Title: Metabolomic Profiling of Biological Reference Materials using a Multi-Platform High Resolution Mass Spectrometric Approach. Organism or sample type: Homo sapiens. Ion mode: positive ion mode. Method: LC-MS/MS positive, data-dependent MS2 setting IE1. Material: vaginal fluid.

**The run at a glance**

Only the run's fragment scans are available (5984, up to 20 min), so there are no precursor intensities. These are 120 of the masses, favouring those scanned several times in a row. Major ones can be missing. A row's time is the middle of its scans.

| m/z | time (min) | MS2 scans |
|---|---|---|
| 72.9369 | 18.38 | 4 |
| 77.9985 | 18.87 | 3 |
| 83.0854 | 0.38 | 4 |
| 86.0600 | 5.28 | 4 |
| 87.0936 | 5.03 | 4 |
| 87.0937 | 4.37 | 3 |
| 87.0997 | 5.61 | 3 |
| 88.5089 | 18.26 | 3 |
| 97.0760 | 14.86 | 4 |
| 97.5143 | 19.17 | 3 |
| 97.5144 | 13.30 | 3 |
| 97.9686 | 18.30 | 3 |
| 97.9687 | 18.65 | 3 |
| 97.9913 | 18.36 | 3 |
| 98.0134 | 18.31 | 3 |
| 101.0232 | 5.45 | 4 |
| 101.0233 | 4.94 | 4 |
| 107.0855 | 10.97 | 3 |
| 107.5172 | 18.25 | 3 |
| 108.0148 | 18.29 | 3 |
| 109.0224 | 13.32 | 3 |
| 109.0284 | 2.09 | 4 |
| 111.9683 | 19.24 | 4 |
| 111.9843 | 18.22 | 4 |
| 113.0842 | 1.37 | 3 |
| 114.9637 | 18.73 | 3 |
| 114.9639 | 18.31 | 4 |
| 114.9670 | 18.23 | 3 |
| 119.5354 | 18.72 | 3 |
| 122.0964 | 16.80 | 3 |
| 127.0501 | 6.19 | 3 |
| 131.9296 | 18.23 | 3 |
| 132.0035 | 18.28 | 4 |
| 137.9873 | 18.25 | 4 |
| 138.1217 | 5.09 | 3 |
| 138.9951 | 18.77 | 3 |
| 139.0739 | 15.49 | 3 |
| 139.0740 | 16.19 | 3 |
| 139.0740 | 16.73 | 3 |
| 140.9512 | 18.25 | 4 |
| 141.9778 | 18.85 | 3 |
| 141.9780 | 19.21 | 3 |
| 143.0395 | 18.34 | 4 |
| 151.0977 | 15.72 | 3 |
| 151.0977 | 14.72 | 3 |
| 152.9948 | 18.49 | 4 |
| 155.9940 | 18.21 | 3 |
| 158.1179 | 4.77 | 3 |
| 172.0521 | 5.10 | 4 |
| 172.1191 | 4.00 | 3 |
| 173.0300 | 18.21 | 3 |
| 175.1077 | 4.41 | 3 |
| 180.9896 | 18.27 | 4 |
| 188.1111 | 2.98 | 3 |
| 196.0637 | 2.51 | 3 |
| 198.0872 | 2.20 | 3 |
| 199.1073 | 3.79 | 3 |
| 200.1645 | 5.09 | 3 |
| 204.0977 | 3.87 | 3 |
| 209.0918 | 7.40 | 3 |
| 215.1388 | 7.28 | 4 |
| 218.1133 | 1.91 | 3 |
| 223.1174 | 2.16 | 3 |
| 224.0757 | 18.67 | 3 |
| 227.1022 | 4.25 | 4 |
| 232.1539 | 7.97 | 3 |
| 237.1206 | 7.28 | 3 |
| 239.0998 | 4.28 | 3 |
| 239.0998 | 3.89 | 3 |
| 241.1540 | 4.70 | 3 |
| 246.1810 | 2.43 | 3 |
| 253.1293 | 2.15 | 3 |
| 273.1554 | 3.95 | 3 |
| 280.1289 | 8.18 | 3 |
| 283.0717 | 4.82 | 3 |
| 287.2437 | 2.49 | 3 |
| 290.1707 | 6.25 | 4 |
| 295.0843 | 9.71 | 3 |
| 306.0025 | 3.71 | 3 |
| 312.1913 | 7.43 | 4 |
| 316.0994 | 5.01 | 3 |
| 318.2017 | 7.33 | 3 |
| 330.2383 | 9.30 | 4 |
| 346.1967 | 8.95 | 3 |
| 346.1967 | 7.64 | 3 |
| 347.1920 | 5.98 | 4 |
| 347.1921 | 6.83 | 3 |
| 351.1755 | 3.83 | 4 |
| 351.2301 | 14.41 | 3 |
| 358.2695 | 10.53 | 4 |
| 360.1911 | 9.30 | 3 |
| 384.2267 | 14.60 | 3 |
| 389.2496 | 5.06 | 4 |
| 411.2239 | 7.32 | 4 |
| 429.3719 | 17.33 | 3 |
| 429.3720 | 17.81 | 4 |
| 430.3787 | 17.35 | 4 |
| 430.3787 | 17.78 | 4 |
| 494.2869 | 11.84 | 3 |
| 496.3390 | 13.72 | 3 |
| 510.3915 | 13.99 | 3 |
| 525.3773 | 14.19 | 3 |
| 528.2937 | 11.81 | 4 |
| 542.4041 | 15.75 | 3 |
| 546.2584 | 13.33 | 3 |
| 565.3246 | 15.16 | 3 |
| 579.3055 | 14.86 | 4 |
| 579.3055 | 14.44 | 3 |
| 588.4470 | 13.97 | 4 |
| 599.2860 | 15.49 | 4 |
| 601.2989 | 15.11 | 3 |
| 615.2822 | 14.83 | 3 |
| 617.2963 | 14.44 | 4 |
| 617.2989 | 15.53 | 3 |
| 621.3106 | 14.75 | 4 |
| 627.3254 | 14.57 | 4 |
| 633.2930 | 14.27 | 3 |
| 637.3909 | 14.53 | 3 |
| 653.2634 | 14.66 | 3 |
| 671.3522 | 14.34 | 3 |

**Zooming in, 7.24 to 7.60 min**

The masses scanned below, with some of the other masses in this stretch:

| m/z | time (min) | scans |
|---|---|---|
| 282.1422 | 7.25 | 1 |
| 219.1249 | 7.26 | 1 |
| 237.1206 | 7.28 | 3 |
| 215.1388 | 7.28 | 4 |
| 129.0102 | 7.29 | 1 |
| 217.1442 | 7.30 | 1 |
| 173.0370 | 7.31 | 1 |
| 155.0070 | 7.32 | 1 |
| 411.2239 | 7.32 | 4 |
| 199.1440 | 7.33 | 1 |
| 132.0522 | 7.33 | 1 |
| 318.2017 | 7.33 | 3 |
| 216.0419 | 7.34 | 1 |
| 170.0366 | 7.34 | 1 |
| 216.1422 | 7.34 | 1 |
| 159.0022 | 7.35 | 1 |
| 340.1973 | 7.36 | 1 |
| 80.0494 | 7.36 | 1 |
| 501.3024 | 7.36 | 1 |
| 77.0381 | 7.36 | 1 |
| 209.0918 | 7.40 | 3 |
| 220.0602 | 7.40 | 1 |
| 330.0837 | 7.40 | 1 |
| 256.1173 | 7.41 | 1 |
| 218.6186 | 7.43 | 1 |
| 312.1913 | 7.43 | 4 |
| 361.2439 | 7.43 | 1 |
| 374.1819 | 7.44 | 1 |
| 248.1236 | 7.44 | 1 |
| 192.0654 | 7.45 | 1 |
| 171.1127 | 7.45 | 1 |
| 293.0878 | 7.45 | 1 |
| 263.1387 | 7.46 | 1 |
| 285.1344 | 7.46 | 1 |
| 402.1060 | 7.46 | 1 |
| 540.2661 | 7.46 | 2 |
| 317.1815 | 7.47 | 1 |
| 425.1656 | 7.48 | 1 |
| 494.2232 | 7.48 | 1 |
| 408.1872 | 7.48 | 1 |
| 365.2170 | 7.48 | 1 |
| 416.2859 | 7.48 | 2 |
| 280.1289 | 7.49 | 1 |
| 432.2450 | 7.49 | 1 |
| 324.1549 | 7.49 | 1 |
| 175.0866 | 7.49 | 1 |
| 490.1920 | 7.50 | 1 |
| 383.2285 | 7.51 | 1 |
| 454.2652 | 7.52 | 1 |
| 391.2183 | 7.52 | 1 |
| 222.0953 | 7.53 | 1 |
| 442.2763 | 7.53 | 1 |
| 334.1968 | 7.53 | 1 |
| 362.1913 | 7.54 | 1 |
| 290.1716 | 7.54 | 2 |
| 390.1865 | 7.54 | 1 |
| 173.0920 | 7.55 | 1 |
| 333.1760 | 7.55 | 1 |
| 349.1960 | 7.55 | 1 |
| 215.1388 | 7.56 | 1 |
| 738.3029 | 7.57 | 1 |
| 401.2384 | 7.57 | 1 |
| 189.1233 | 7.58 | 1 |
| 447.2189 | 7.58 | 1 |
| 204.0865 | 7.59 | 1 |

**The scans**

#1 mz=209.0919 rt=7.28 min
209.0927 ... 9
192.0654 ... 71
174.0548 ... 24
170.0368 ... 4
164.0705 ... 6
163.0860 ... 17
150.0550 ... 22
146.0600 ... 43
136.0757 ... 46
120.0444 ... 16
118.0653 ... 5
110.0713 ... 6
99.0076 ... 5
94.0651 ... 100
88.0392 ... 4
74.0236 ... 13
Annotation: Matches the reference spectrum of Kynurenine. Formula C10H12N2O3, ion [M+H]+, structure Nc1ccccc1C(=O)CC(N)C(=O)O. Stereochemistry is not determined. Belongs to Organooxygen compounds.
Peak formulas, by exact mass:
74.0236 C2H4NO2+
88.0392 C3H6NO2+
94.0651 C6H8N+ (*c1ccccc1N)
99.0076 C4H3O3+
118.0653 C8H8N+ (C2H5NO3 lost)
120.0444 C7H6NO+ (*C(=O)c1ccccc1N)
136.0757 C8H10NO+ (*CC(=O)c1ccccc1N)
146.0600 C9H8NO+ (CH5NO2 lost)
150.0550 C8H8NO2+ (C2H5NO lost)
163.0860 C9H11N2O+ (CH2O2 lost)
164.0705 C9H10NO2+ (CH3NO lost)
174.0548 C10H8NO2+ (H2O + NH3 lost)
192.0654 C10H10NO3+ (NH3 lost)
209.0927 C10H13N2O3+ precursor

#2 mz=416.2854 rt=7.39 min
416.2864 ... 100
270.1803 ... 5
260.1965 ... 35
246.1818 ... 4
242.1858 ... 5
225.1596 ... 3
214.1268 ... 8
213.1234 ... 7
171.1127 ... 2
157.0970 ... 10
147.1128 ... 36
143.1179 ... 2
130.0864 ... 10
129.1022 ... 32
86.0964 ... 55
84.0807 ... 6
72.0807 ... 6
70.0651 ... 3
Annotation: Likely formula C19H37N5O5 ([M+H]+, ion C19H38N5O5+). (p = 0.97). Likely class: Polypeptides.
Peak formulas, by exact mass:
70.0651 C4H8N+
72.0807 C4H10N+
84.0807 C5H10N+
86.0964 C5H12N+
129.1022 C6H13N2O+
130.0864 C6H12NO2+
147.1128 C6H15N2O2+
157.0970 C7H13N2O2+
213.1234 C10H17N2O3+
225.1596 C12H21N2O2+
242.1858 C12H24N3O2+
246.1818 C11H24N3O3+
260.1965 C12H26N3O3+
270.1803 C13H24N3O3+
416.2864 C19H38N5O5+ precursor

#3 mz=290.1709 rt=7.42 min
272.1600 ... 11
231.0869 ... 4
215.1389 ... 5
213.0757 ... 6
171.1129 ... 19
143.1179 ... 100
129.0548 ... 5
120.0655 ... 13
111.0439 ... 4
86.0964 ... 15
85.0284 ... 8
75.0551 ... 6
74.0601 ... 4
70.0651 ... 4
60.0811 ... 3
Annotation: Likely formula C12H23N3O5 ([M+H]+, ion C12H24N3O5+). (p = 0.99).
Peak formulas, by exact mass:
75.0551 C2H7N2O+
85.0284 C4H5O2+
86.0964 C5H12N+
120.0655 C4H10NO3+
129.0548 C6H9O3+
143.1179 C7H15N2O+
171.1129 C8H15N2O2+
215.1389 C10H19N2O3+ (C2H5NO2 lost)
272.1600 C12H22N3O4+ (H2O lost)
Chance of each structure for C12H23N3O5 [M+H]+:
Gly-Ile-Thr, CCC(C)C(NC(=O)CN)C(=O)NC(C(=O)O)C(C)O 8%
Gly-Leu-Thr, CC(C)CC(NC(=O)CN)C(=O)NC(C(=O)O)C(C)O 4%
not listed 88%

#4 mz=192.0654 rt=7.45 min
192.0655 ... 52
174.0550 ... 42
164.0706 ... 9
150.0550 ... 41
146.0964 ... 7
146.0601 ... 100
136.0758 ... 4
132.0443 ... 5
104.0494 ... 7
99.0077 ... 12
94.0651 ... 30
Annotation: Appears at about the same time as scan 1, and together they fit one molecule, C10H12N2O3, as [M+H]+ there and [M+H-NH3]+ here. The ion is then C10H10NO3+.
Peak formulas, by exact mass:
94.0651 C6H8N+ (C4H2O3 lost)
99.0077 C4H3O3+ (C6H7N lost)
104.0494 C7H6N+ (C3H4O3 lost)
132.0443 C8H6NO+ (C2H4O2 lost)
136.0758 C8H10NO+ (C2O2 lost)
146.0601 C9H8NO+ (CH2O2 lost)
150.0550 C8H8NO2+ (C2H2O lost)
164.0706 C9H10NO2+ (CO lost)
174.0550 C10H8NO2+ (H2O lost)
192.0655 C10H10NO3+ precursor

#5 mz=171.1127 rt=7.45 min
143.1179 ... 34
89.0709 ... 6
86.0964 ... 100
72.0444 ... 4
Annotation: The ion is C8H15N2O2+. (p = 1.00). Likely class: Carboxylic acids and derivatives. Possibly formed in the source.
Peak formulas, by exact mass:
86.0964 C5H12N+ (C3H3NO2 lost)
89.0709 C3H9N2O+ (C5H6O lost)
143.1179 C7H15N2O+ (CO lost)

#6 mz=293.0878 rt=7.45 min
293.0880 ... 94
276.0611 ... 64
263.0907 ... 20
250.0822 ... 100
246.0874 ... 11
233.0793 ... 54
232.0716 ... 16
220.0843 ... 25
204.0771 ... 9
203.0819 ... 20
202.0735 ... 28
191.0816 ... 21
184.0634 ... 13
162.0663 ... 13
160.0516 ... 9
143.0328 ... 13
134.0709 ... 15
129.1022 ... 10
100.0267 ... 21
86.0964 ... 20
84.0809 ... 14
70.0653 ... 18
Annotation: Likely formula C12H12N4O5 ([M+H]+, ion C12H13N4O5+). (p = 0.74).
Peak formulas, by exact mass:
70.0653 C4H8N+
134.0709 C7H8N3+
143.0328 C4H5N3O3+•
162.0663 C8H8N3O+
184.0634 C11H8N2O+•
191.0816 C10H11N2O2+
202.0735 C11H10N2O2+•
203.0819 C11H11N2O2+ (CH2N2O3 lost)
220.0843 C11H12N2O3+•
232.0716 C11H10N3O3+ (CH3NO2 lost)
233.0793 C11H11N3O3+•
250.0822 C11H12N3O4+ (HNCO lost)
276.0611 C12H10N3O5+ (NH3 lost)
293.0880 C12H13N4O5+ precursor

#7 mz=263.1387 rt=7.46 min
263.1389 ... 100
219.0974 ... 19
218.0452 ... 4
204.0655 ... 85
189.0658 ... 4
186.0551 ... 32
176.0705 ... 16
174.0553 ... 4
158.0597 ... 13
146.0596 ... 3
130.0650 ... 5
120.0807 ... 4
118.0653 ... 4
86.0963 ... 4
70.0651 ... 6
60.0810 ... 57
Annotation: The ion is C14H19N2O3+. (p = 0.99).
Peak formulas, by exact mass:
60.0810 C3H10N+
70.0651 C4H8N+
86.0963 C5H12N+
118.0653 C8H8N+
120.0807 C8H10N+
130.0650 C9H8N+
158.0597 C10H8NO+
174.0553 C10H8NO2+ (C4H11NO lost)
176.0705 C10H10NO2+ (C4H9NO lost)
186.0551 C11H8NO2+
189.0658 C10H9N2O2+ (C4H10O lost)
204.0655 C11H10NO3+ (C3H9N lost)
263.1389 C14H19N2O3+ precursor
Chance of each structure for C14H18N2O3 [M]+:
C[N+](C)(C)C(Cc1c[nH]c2ccc(O)cc12)C(=O)[O-] 10%
not listed 90%

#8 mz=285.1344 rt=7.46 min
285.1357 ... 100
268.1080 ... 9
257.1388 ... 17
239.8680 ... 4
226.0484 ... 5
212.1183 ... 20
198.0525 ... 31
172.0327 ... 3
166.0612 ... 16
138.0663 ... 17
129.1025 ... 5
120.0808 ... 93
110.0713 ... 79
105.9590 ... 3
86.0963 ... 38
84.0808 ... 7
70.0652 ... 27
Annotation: The ion is C15H17N4O2+. (p = 0.99). Likely class: Carboxylic acids and derivatives.
Peak formulas, by exact mass:
70.0652 C4H8N+
84.0808 C5H10N+
86.0963 C5H12N+
110.0713 C5H8N3+
120.0808 C8H10N+
138.0663 C6H8N3O+
166.0612 C7H8N3O2+
212.1183 C13H14N3+ (C2H3NO2 lost)
257.1388 C14H17N4O+ (CO lost)
268.1080 C15H14N3O2+ (NH3 lost)
285.1357 C15H17N4O2+ precursor

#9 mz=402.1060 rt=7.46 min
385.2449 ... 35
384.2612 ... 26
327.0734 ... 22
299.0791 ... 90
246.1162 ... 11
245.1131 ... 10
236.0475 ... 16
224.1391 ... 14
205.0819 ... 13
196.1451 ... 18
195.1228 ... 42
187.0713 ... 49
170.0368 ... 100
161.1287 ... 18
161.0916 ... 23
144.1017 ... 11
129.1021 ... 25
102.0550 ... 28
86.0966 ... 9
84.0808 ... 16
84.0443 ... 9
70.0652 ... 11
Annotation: Likely formula C16H20ClN3O7 ([M+H]+, ion C16H21ClN3O7+). (p = 0.83).
Peak formulas, by exact mass:
70.0652 C4H8N+
84.0443 C4H6NO+
84.0808 C5H10N+
86.0966 C5H12N+
102.0550 C4H8NO2+
129.1021 C6H13N2O+
144.1017 C7H14NO2+
161.0916 C6H13N2O3+
161.1287 C7H17N2O2+
170.0368 C8H9ClNO+
187.0713 C7H11N2O4+
196.1451 C10H18N3O+
205.0819 C7H13N2O5+
224.1391 C11H18N3O2+
236.0475 C12H11ClNO2+
245.1131 C10H17N2O5+
299.0791 C13H16ClN2O4+
327.0734 C14H16ClN2O5+ (C2H5NO2 lost)

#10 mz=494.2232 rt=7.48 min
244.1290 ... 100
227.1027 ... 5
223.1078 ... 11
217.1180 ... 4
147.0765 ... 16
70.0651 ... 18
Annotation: Tentative composition C22H32N5O8+. (p = 0.79).
Peak formulas, by exact mass:
70.0651 C4H8N+
147.0765 C5H11N2O3+
217.1180 C9H17N2O4+
223.1078 C11H15N2O3+
227.1027 C10H15N2O4+
244.1290 C10H18N3O4+

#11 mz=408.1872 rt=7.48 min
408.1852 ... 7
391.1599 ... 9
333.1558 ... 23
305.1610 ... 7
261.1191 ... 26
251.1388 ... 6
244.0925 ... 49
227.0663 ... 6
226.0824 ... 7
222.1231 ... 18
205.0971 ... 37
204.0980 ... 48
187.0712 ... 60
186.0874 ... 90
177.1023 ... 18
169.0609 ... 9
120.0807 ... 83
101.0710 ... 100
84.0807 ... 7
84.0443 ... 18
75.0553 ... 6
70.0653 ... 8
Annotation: Likely formula C18H25N5O6 ([M+H]+, ion C18H26N5O6+). (p = 1.00). Likely class: Polypeptides.
Peak formulas, by exact mass:
70.0653 C4H8N+
75.0553 C2H7N2O+
84.0443 C4H6NO+
84.0807 C5H10N+
101.0710 C4H9N2O+
120.0807 C8H10N+
169.0609 C7H9N2O3+
177.1023 C10H13N2O+
186.0874 C7H12N3O3+
187.0712 C7H11N2O4+
204.0980 C7H14N3O4+
205.0971 C11H13N2O2+
222.1231 C11H16N3O2+
226.0824 C9H12N3O4+
227.0663 C9H11N2O5+
244.0925 C9H14N3O5+
251.1388 C13H19N2O3+
261.1191 C9H17N4O5+
305.1610 C15H21N4O3+
333.1558 C16H21N4O4+ (C2H5NO2 lost)
391.1599 C18H23N4O6+ (NH3 lost)
408.1852 C18H26N5O6+ precursor
Chance of each structure for C18H25N5O6 [M+H]+:
NC(=O)CCC(NC(=O)CNC(=O)C(N)Cc1ccccc1)C(=O)NCC(=O)O (in silico) 24%
not listed 76%

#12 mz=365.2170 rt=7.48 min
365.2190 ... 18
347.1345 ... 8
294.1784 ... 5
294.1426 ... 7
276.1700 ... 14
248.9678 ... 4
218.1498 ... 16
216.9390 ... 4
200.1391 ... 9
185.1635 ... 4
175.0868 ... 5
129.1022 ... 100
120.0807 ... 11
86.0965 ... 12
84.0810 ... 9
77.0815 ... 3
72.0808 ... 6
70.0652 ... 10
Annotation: [M+H]+ of C18H28N4O4; a weak lead is Lys-Ala-Phe, CC(NC(=O)C(N)CCCCN)C(=O)NC(Cc1ccccc1)C(=O)O or something close to it. (p = 0.58).
Peak formulas, by exact mass:
70.0652 C4H8N+
72.0808 C4H10N+
84.0810 C5H10N+
86.0965 C5H12N+
120.0807 C8H10N+
129.1022 C6H13N2O+
175.0868 C10H11N2O+
200.1391 C9H18N3O2+
218.1498 C9H20N3O3+
276.1700 C15H22N3O2+ (C3H7NO2 lost)
365.2190 C18H29N4O4+ precursor

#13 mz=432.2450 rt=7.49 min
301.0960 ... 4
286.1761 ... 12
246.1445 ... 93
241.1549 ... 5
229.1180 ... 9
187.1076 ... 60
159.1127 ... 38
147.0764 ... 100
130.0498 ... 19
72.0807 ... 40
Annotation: Likely formula C18H33N5O7 ([M+H]+, ion C18H34N5O7+). (p = 0.99). Likely class: Carboxylic acids and derivatives.
Peak formulas, by exact mass:
72.0807 C4H10N+
130.0498 C5H8NO3+
147.0764 C5H11N2O3+
159.1127 C7H15N2O2+
187.1076 C8H15N2O3+
229.1180 C10H17N2O4+
241.1549 C12H21N2O3+
246.1445 C10H20N3O4+
286.1761 C13H24N3O4+
Chance of each structure for C18H33N5O7 [M+H]+:
CC(C)C(NC(=O)C(N)CO)C(=O)NC(C(=O)NC(CCC(N)=O)C(=O)O)C(C)C (in silico) 17%
not listed 83%

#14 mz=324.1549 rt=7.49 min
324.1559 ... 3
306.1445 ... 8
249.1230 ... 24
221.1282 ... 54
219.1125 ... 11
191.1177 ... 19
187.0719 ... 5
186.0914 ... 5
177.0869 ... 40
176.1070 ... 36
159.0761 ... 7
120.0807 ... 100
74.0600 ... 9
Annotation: [M+H]+ of C15H21N3O5; a weak lead is Phe-Thr-Gly, CC(O)C(NC(=O)C(N)Cc1ccccc1)C(=O)NCC(=O)O or something close to it. (p = 0.53).
Peak formulas, by exact mass:
74.0600 C3H8NO+
120.0807 C8H10N+
159.0761 C6H11N2O3+
176.1070 C11H14NO+
177.0869 C6H13N2O4+
186.0914 C12H12NO+
187.0719 C7H11N2O4+
191.1177 C11H15N2O+
219.1125 C12H15N2O2+
221.1282 C12H17N2O2+
249.1230 C13H17N2O3+ (C2H5NO2 lost)
306.1445 C15H20N3O4+ (H2O lost)
324.1559 C15H22N3O5+ precursor

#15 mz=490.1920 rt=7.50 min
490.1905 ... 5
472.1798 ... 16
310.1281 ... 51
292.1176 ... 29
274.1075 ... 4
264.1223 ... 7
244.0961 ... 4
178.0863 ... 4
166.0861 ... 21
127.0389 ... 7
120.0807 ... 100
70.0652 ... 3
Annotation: Likely formula C21H31NO12 ([M+H]+, ion C21H32NO12+). (p = 0.93). Likely class: Carboxylic acids and derivatives.
Peak formulas, by exact mass:
120.0807 C8H10N+
127.0389 C6H7O3+
166.0861 C9H12NO2+
244.0961 C14H14NO3+
264.1223 C14H18NO4+
292.1176 C15H18NO5+
310.1281 C15H20NO6+
472.1798 C21H30NO11+ (H2O lost)
490.1905 C21H32NO12+ precursor
Chance of each structure for C21H31NO12 [M+H]+:
O=C(O)C(Cc1ccccc1)NCC1(O)OCC(O)C(OC2OC(CO)C(O)C(O)C2O)C1O 24%
O=C(O)C(Cc1ccccc1)NCC1(O)OC(CO)C(OC2OC(CO)C(O)C(O)C2O)C1O (in silico) 6%
not listed 70%

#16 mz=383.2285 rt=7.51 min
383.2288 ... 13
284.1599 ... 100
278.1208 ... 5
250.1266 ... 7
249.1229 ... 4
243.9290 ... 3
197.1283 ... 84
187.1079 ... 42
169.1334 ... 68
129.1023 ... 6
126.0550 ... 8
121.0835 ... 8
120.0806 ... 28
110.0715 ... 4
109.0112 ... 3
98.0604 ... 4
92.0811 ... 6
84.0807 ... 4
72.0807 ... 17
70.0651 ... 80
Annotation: Likely formula C18H30N4O5 ([M+H]+, ion C18H31N4O5+). (p = 1.00). Likely class: Polypeptides.
Peak formulas, by exact mass:
70.0651 C4H8N+
72.0807 C4H10N+
98.0604 C5H8NO+
110.0715 C5H8N3+
120.0806 C8H10N+
126.0550 C6H8NO2+
129.1023 C6H13N2O+
169.1334 C9H17N2O+
187.1079 C8H15N2O3+
197.1283 C10H17N2O2+
249.1229 C13H17N2O3+
284.1599 C13H22N3O4+ (C5H9NO lost)
383.2288 C18H31N4O5+ precursor
Chance of each structure for C18H30N4O5 [M+H]+:
CC(NC(=O)C1CCCN1C(=O)C1CCCN1C(=O)C(N)C(C)C)C(=O)O (in silico) 24%
not listed 76%

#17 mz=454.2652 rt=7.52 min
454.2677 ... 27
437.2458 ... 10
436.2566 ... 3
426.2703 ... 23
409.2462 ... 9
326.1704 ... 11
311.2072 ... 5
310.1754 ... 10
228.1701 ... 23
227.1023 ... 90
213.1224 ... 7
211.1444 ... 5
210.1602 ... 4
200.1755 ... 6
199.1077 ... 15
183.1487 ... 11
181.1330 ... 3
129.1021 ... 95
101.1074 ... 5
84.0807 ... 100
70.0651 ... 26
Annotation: Likely formula C21H35N5O6 ([M+H]+, ion C21H36N5O6+). (p = 0.97). Likely class: Carboxylic acids and derivatives.
Peak formulas, by exact mass:
70.0651 C4H8N+
84.0807 C5H10N+
101.1074 C5H13N2+
129.1021 C6H13N2O+
183.1487 C10H19N2O+
199.1077 C9H15N2O3+
200.1755 C10H22N3O+
211.1444 C11H19N2O2+
227.1023 C10H15N2O4+
228.1701 C11H22N3O2+
310.1754 C15H24N3O4+
311.2072 C15H27N4O3+
326.1704 C15H24N3O5+
426.2703 C20H36N5O5+ (CO lost)
454.2677 C21H36N5O6+ precursor
Chance of each structure for C21H35N5O6 [M+H]+:
CC(C)C1NC(=O)C(CCC(=O)O)NC(=O)C2CCCN2C(=O)C(CCCCN)NC1=O (in silico) 9%
CC(C)C1NC(=O)C(CCCCN)NC(=O)C(CCC(=O)O)NC(=O)C2CCCN2C1=O (in silico) 8%
not listed 83%

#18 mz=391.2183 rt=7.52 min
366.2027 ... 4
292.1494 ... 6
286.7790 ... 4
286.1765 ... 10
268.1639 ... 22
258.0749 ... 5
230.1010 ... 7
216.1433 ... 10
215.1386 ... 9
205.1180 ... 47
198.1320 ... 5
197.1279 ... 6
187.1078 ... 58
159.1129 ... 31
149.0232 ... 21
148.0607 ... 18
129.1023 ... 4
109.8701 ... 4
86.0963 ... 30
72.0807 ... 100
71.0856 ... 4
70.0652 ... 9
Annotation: Likely formula C16H30N4O7 ([M+H]+, ion C16H31N4O7+). (p = 0.97). Likely class: Polypeptides.
Peak formulas, by exact mass:
70.0652 C4H8N+
71.0856 C5H11+
72.0807 C4H10N+
86.0963 C5H12N+
129.1023 C6H13N2O+
148.0607 C5H10NO4+
149.0232 C8H5O3+
159.1129 C7H15N2O2+
187.1078 C8H15N2O3+
197.1279 C10H17N2O2+
205.1180 C8H17N2O4+
215.1386 C10H19N2O3+
286.1765 C13H24N3O4+
292.1494 C11H22N3O6+ (C5H9NO lost)

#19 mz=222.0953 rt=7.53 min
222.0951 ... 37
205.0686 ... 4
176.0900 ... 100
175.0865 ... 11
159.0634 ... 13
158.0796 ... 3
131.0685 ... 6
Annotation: The ion is C11H13N2O3+. The selected precursor is its M+1 isotope peak.

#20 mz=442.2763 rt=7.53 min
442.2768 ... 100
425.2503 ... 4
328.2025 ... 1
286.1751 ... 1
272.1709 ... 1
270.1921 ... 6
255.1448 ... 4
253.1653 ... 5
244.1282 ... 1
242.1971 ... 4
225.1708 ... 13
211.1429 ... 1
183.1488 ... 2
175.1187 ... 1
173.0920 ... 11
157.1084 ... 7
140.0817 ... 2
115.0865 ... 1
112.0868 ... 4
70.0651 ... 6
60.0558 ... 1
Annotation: Likely formula C19H35N7O5 ([M+H]+, ion C19H36N7O5+). (p = 0.99). Likely class: Polypeptides.
Peak formulas, by exact mass:
70.0651 C4H8N+
112.0868 C5H10N3+
115.0865 C5H11N2O+
140.0817 C6H10N3O+
157.1084 C6H13N4O+
173.0920 C7H13N2O3+
175.1187 C6H15N4O2+
183.1488 C10H19N2O+
225.1708 C11H21N4O+
242.1971 C11H24N5O+
253.1653 C12H21N4O2+
255.1448 C11H19N4O3+
270.1921 C12H24N5O2+
272.1709 C11H22N5O3+
286.1751 C13H24N3O4+
425.2503 C19H33N6O5+ (NH3 lost)
442.2768 C19H36N7O5+ precursor
Chance of each structure for C19H35N7O5 [M+H]+:
CC(C)CC(NC(=O)C(N)CCCN=C(N)N)C(=O)N1CCCC1C(=O)NCC(=O)O 6%
CCC(C)C(NC(=O)C(N)CCCNC(=N)N)C(=O)N1CCCC1C(=O)NCC(=O)O (in silico) 4%
not listed 90%

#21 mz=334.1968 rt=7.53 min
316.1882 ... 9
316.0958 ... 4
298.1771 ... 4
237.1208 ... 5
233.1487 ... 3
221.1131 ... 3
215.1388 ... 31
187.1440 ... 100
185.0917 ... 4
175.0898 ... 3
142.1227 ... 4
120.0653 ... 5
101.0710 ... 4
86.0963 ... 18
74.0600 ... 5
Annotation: Likely formula C14H27N3O6 ([M+H]+, ion C14H28N3O6+). (p = 0.96). Likely class: Polypeptides.
Peak formulas, by exact mass:
74.0600 C3H8NO+
86.0963 C5H12N+
101.0710 C4H9N2O+
120.0653 C4H10NO3+
185.0917 C8H13N2O3+
187.1440 C9H19N2O2+
215.1388 C10H19N2O3+
Chance of each structure for C14H27N3O6 [M+H]+:
Thr-Leu-Thr, CC(C)CC(NC(=O)C(N)C(C)O)C(=O)NC(C(=O)O)C(C)O 19%
Thr-Ile-Thr, CCC(C)C(NC(=O)C(N)C(C)O)C(=O)NC(C(=O)O)C(C)O 11%
not listed 70%

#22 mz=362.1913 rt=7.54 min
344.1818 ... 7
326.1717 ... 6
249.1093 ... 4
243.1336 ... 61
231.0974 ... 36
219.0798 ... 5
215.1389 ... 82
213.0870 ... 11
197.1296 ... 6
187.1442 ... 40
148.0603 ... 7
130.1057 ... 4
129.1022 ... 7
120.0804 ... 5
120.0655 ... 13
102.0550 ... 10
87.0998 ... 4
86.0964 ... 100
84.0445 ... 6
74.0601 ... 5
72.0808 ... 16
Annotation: Likely formula C15H27N3O7 ([M+H]+, ion C15H28N3O7+). (p = 0.97). Likely class: Polypeptides.
Peak formulas, by exact mass:
72.0808 C4H10N+
74.0601 C3H8NO+
84.0445 C4H6NO+
86.0964 C5H12N+
102.0550 C4H8NO2+
120.0655 C4H10NO3+
120.0804 C8H10N+
129.1022 C6H13N2O+
148.0603 C5H10NO4+
187.1442 C9H19N2O2+
213.0870 C9H13N2O4+
215.1389 C10H19N2O3+
231.0974 C9H15N2O5+
243.1336 C11H19N2O4+
326.1717 C15H24N3O5+ (2 H2O lost)
344.1818 C15H26N3O6+ (H2O lost)
Chance of each structure for C15H27N3O7 [M+H]+:
Leu-Glu-Thr, CC(C)CC(N)C(=O)NC(CCC(=O)O)C(=O)NC(C(=O)O)C(C)O 9%
Ile-Glu-Thr, CCC(C)C(N)C(=O)NC(CCC(=O)O)C(=O)NC(C(=O)O)C(C)O 5%
Leu-Thr-Glu, CC(C)CC(N)C(=O)NC(C(=O)NC(CCC(=O)O)C(=O)O)C(C)O 4%
not listed 82%

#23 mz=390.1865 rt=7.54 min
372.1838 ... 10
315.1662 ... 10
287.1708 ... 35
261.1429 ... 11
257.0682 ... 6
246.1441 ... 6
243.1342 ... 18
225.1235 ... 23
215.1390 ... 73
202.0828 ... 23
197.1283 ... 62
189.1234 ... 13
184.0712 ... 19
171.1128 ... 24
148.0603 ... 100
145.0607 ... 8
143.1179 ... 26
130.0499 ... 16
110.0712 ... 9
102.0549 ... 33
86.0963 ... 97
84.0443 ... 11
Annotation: [M+H]+ of C16H27N3O8; a weak lead is Glu-Leu-Glu, CC(C)CC(NC(=O)C(N)CCC(=O)O)C(=O)NC(CCC(=O)O)C(=O)O or something close to it. (p = 0.58). Likely class: Polypeptides.
Peak formulas, by exact mass:
84.0443 C4H6NO+
86.0963 C5H12N+
102.0549 C4H8NO2+
110.0712 C5H8N3+
130.0499 C5H8NO3+
143.1179 C7H15N2O+
145.0607 C5H9N2O3+
148.0603 C5H10NO4+
171.1128 C8H15N2O2+
184.0712 C7H10N3O3+
189.1234 C8H17N2O3+
197.1283 C10H17N2O2+
202.0828 C7H12N3O4+
215.1390 C10H19N2O3+
225.1235 C11H17N2O3+
243.1342 C11H19N2O4+
246.1441 C10H20N3O4+

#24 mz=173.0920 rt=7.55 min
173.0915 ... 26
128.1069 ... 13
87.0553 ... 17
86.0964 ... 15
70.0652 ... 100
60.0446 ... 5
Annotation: The ion is C7H13N2O3+. (p = 1.00). Likely class: Carboxylic acids and derivatives.
Peak formulas, by exact mass:
60.0446 C2H6NO+
70.0652 C4H8N+
86.0964 C5H12N+ (C2HNO3 lost)
87.0553 C3H7N2O+ (C4H6O2 lost)
173.0915 C7H13N2O3+ precursor

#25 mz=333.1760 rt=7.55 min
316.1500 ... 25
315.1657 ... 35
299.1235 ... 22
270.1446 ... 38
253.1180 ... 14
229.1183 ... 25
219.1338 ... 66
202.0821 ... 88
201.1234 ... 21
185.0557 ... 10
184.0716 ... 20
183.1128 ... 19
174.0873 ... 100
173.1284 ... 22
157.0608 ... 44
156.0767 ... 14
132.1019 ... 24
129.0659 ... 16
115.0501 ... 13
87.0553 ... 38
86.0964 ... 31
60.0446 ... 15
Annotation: Likely formula C13H24N4O6 ([M+H]+, ion C13H25N4O6+). (p = 0.99). Likely class: Polypeptides.
Peak formulas, by exact mass:
60.0446 C2H6NO+
86.0964 C5H12N+
87.0553 C3H7N2O+
115.0501 C4H7N2O2+
129.0659 C5H9N2O2+
132.1019 C6H14NO2+
156.0767 C6H10N3O2+
157.0608 C6H9N2O3+
173.1284 C8H17N2O2+
174.0873 C6H12N3O3+
183.1128 C9H15N2O2+
184.0716 C7H10N3O3+
185.0557 C7H9N2O4+
201.1234 C9H17N2O3+
202.0821 C7H12N3O4+
219.1338 C9H19N2O4+
229.1183 C10H17N2O4+
253.1180 C12H17N2O4+
270.1446 C12H20N3O4+ (CH5NO2 lost)
315.1657 C13H23N4O5+ (H2O lost)
316.1500 C13H22N3O6+ (NH3 lost)
Chance of each structure for C13H24N4O6 [M+H]+:
Asn-Ser-Leu, CC(C)CC(NC(=O)C(CO)NC(=O)C(N)CC(N)=O)C(=O)O 21%
not listed 79%

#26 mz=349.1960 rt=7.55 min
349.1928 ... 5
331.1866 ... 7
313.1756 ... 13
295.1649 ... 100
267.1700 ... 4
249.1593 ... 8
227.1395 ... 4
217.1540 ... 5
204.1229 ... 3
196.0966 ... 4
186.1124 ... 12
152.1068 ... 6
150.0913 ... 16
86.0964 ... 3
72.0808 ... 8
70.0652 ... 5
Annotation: Likely formula C15H28N2O7 ([M+H]+, ion C15H29N2O7+). (p = 0.91). Likely class: Carboxylic acids and derivatives.
Peak formulas, by exact mass:
70.0652 C4H8N+
72.0808 C4H10N+
150.0913 C9H12NO+
152.1068 C9H14NO+
186.1124 C9H16NO3+
217.1540 C10H21N2O3+
249.1593 C14H21N2O2+
267.1700 C14H23N2O3+
295.1649 C15H23N2O4+ (3 H2O lost)
313.1756 C15H25N2O5+ (2 H2O lost)
331.1866 C15H27N2O6+ (H2O lost)
349.1928 C15H29N2O7+ precursor

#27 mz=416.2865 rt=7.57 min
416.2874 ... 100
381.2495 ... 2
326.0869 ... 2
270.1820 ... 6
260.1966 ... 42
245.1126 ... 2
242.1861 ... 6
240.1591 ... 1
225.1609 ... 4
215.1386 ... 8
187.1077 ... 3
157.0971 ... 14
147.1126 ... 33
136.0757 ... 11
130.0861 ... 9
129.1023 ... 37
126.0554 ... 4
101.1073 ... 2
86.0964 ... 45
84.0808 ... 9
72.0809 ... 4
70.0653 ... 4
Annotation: Likely formula C19H37N5O5 ([M+H]+, ion C19H38N5O5+). (p = 0.95). Likely class: Polypeptides.
Peak formulas, by exact mass:
70.0653 C4H8N+
72.0809 C4H10N+
84.0808 C5H10N+
86.0964 C5H12N+
101.1073 C5H13N2+
126.0554 C6H8NO2+
129.1023 C6H13N2O+
130.0861 C6H12NO2+
136.0757 C8H10NO+
147.1126 C6H15N2O2+
157.0971 C7H13N2O2+
187.1077 C8H15N2O3+
215.1386 C10H19N2O3+
242.1861 C12H24N3O2+
245.1126 C10H17N2O5+
260.1966 C12H26N3O3+
270.1820 C13H24N3O3+
416.2874 C19H38N5O5+ precursor

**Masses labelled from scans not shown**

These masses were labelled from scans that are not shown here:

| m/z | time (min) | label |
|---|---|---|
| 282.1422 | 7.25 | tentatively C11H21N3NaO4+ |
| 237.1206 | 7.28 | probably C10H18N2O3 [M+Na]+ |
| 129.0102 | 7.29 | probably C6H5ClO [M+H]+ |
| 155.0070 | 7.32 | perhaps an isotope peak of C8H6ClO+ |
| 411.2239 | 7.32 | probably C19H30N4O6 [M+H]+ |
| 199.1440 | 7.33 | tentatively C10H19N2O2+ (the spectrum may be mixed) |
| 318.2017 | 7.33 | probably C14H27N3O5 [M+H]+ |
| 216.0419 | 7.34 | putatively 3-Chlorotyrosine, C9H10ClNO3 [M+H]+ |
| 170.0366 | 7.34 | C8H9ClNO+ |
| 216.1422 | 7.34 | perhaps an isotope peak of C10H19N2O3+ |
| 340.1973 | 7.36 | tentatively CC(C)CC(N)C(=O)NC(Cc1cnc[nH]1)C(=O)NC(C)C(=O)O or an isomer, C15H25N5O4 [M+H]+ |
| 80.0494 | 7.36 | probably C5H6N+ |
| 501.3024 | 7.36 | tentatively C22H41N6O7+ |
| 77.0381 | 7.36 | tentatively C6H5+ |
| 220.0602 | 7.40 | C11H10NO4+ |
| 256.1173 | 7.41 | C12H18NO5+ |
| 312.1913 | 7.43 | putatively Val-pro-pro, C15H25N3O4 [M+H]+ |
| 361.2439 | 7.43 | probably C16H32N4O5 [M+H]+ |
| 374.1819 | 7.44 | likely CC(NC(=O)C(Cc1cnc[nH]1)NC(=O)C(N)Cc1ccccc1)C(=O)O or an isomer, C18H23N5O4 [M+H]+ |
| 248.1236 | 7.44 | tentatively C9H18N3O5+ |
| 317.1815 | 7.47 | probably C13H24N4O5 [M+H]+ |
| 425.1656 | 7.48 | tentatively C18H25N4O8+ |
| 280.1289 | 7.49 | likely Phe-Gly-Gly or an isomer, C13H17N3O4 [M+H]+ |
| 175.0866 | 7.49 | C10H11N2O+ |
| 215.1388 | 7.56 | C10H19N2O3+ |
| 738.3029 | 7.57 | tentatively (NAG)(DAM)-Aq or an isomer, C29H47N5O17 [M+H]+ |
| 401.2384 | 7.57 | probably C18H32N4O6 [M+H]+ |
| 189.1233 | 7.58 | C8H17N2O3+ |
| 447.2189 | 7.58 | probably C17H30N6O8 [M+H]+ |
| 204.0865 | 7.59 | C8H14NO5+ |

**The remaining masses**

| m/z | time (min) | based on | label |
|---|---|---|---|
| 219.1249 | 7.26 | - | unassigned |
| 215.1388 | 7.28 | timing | probably [M+H]+ of the molecule that gives 237.1206 (C10H18N2O3) |
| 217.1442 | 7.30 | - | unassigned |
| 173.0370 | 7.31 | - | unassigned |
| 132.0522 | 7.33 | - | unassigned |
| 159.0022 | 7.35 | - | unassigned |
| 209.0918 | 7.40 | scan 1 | putatively Kynurenine, C10H12N2O3 [M+H]+ |
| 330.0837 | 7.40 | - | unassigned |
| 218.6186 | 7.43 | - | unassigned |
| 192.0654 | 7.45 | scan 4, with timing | probably [M+H-NH3]+ of the molecule that gives 209.0918 (putatively Kynurenine) |
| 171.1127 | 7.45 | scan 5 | C8H15N2O2+ |
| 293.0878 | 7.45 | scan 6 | probably C12H12N4O5 [M+H]+ |
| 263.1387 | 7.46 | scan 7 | C14H19N2O3+ |
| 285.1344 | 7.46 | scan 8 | C15H17N4O2+ |
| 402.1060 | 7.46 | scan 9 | probably C16H20ClN3O7 [M+H]+ |
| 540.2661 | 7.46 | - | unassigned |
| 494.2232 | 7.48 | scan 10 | tentatively C22H32N5O8+ |
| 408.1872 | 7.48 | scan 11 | probably C18H25N5O6 [M+H]+ |
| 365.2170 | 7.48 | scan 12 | tentatively Lys-Ala-Phe or an isomer, C18H28N4O4 [M+H]+ |
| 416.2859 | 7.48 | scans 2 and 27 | probably C19H37N5O5 [M+H]+ |
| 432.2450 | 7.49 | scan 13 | probably C18H33N5O7 [M+H]+ |
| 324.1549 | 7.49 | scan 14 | tentatively Phe-Thr-Gly or an isomer, C15H21N3O5 [M+H]+ |
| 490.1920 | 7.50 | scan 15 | probably C21H31NO12 [M+H]+ |
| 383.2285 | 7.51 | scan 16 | probably C18H30N4O5 [M+H]+ |
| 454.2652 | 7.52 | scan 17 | probably C21H35N5O6 [M+H]+ |
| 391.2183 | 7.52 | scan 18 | probably C16H30N4O7 [M+H]+ |
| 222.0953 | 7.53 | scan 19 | perhaps an isotope peak of C11H13N2O3+ |
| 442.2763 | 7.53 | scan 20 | probably C19H35N7O5 [M+H]+ |
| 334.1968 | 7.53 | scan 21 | probably C14H27N3O6 [M+H]+ |
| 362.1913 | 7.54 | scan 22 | probably C15H27N3O7 [M+H]+ |
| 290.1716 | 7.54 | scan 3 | probably C12H23N3O5 [M+H]+ |
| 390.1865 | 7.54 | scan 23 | tentatively Glu-Leu-Glu or an isomer, C16H27N3O8 [M+H]+ |
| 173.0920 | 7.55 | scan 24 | C7H13N2O3+ |
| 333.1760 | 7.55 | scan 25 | probably C13H24N4O6 [M+H]+ |
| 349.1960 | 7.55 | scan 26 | probably C15H28N2O7 [M+H]+ |

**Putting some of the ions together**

- At 7.28 min, 2 masses probably come from one molecule, C10H18N2O3: 237.1206 [M+Na]+ and 215.1388 [M+H]+.
- At 7.40 min, 2 masses probably come from one molecule, putatively Kynurenine (C10H12N2O3): 209.0918 [M+H]+ and 192.0654 [M+H-NH3]+.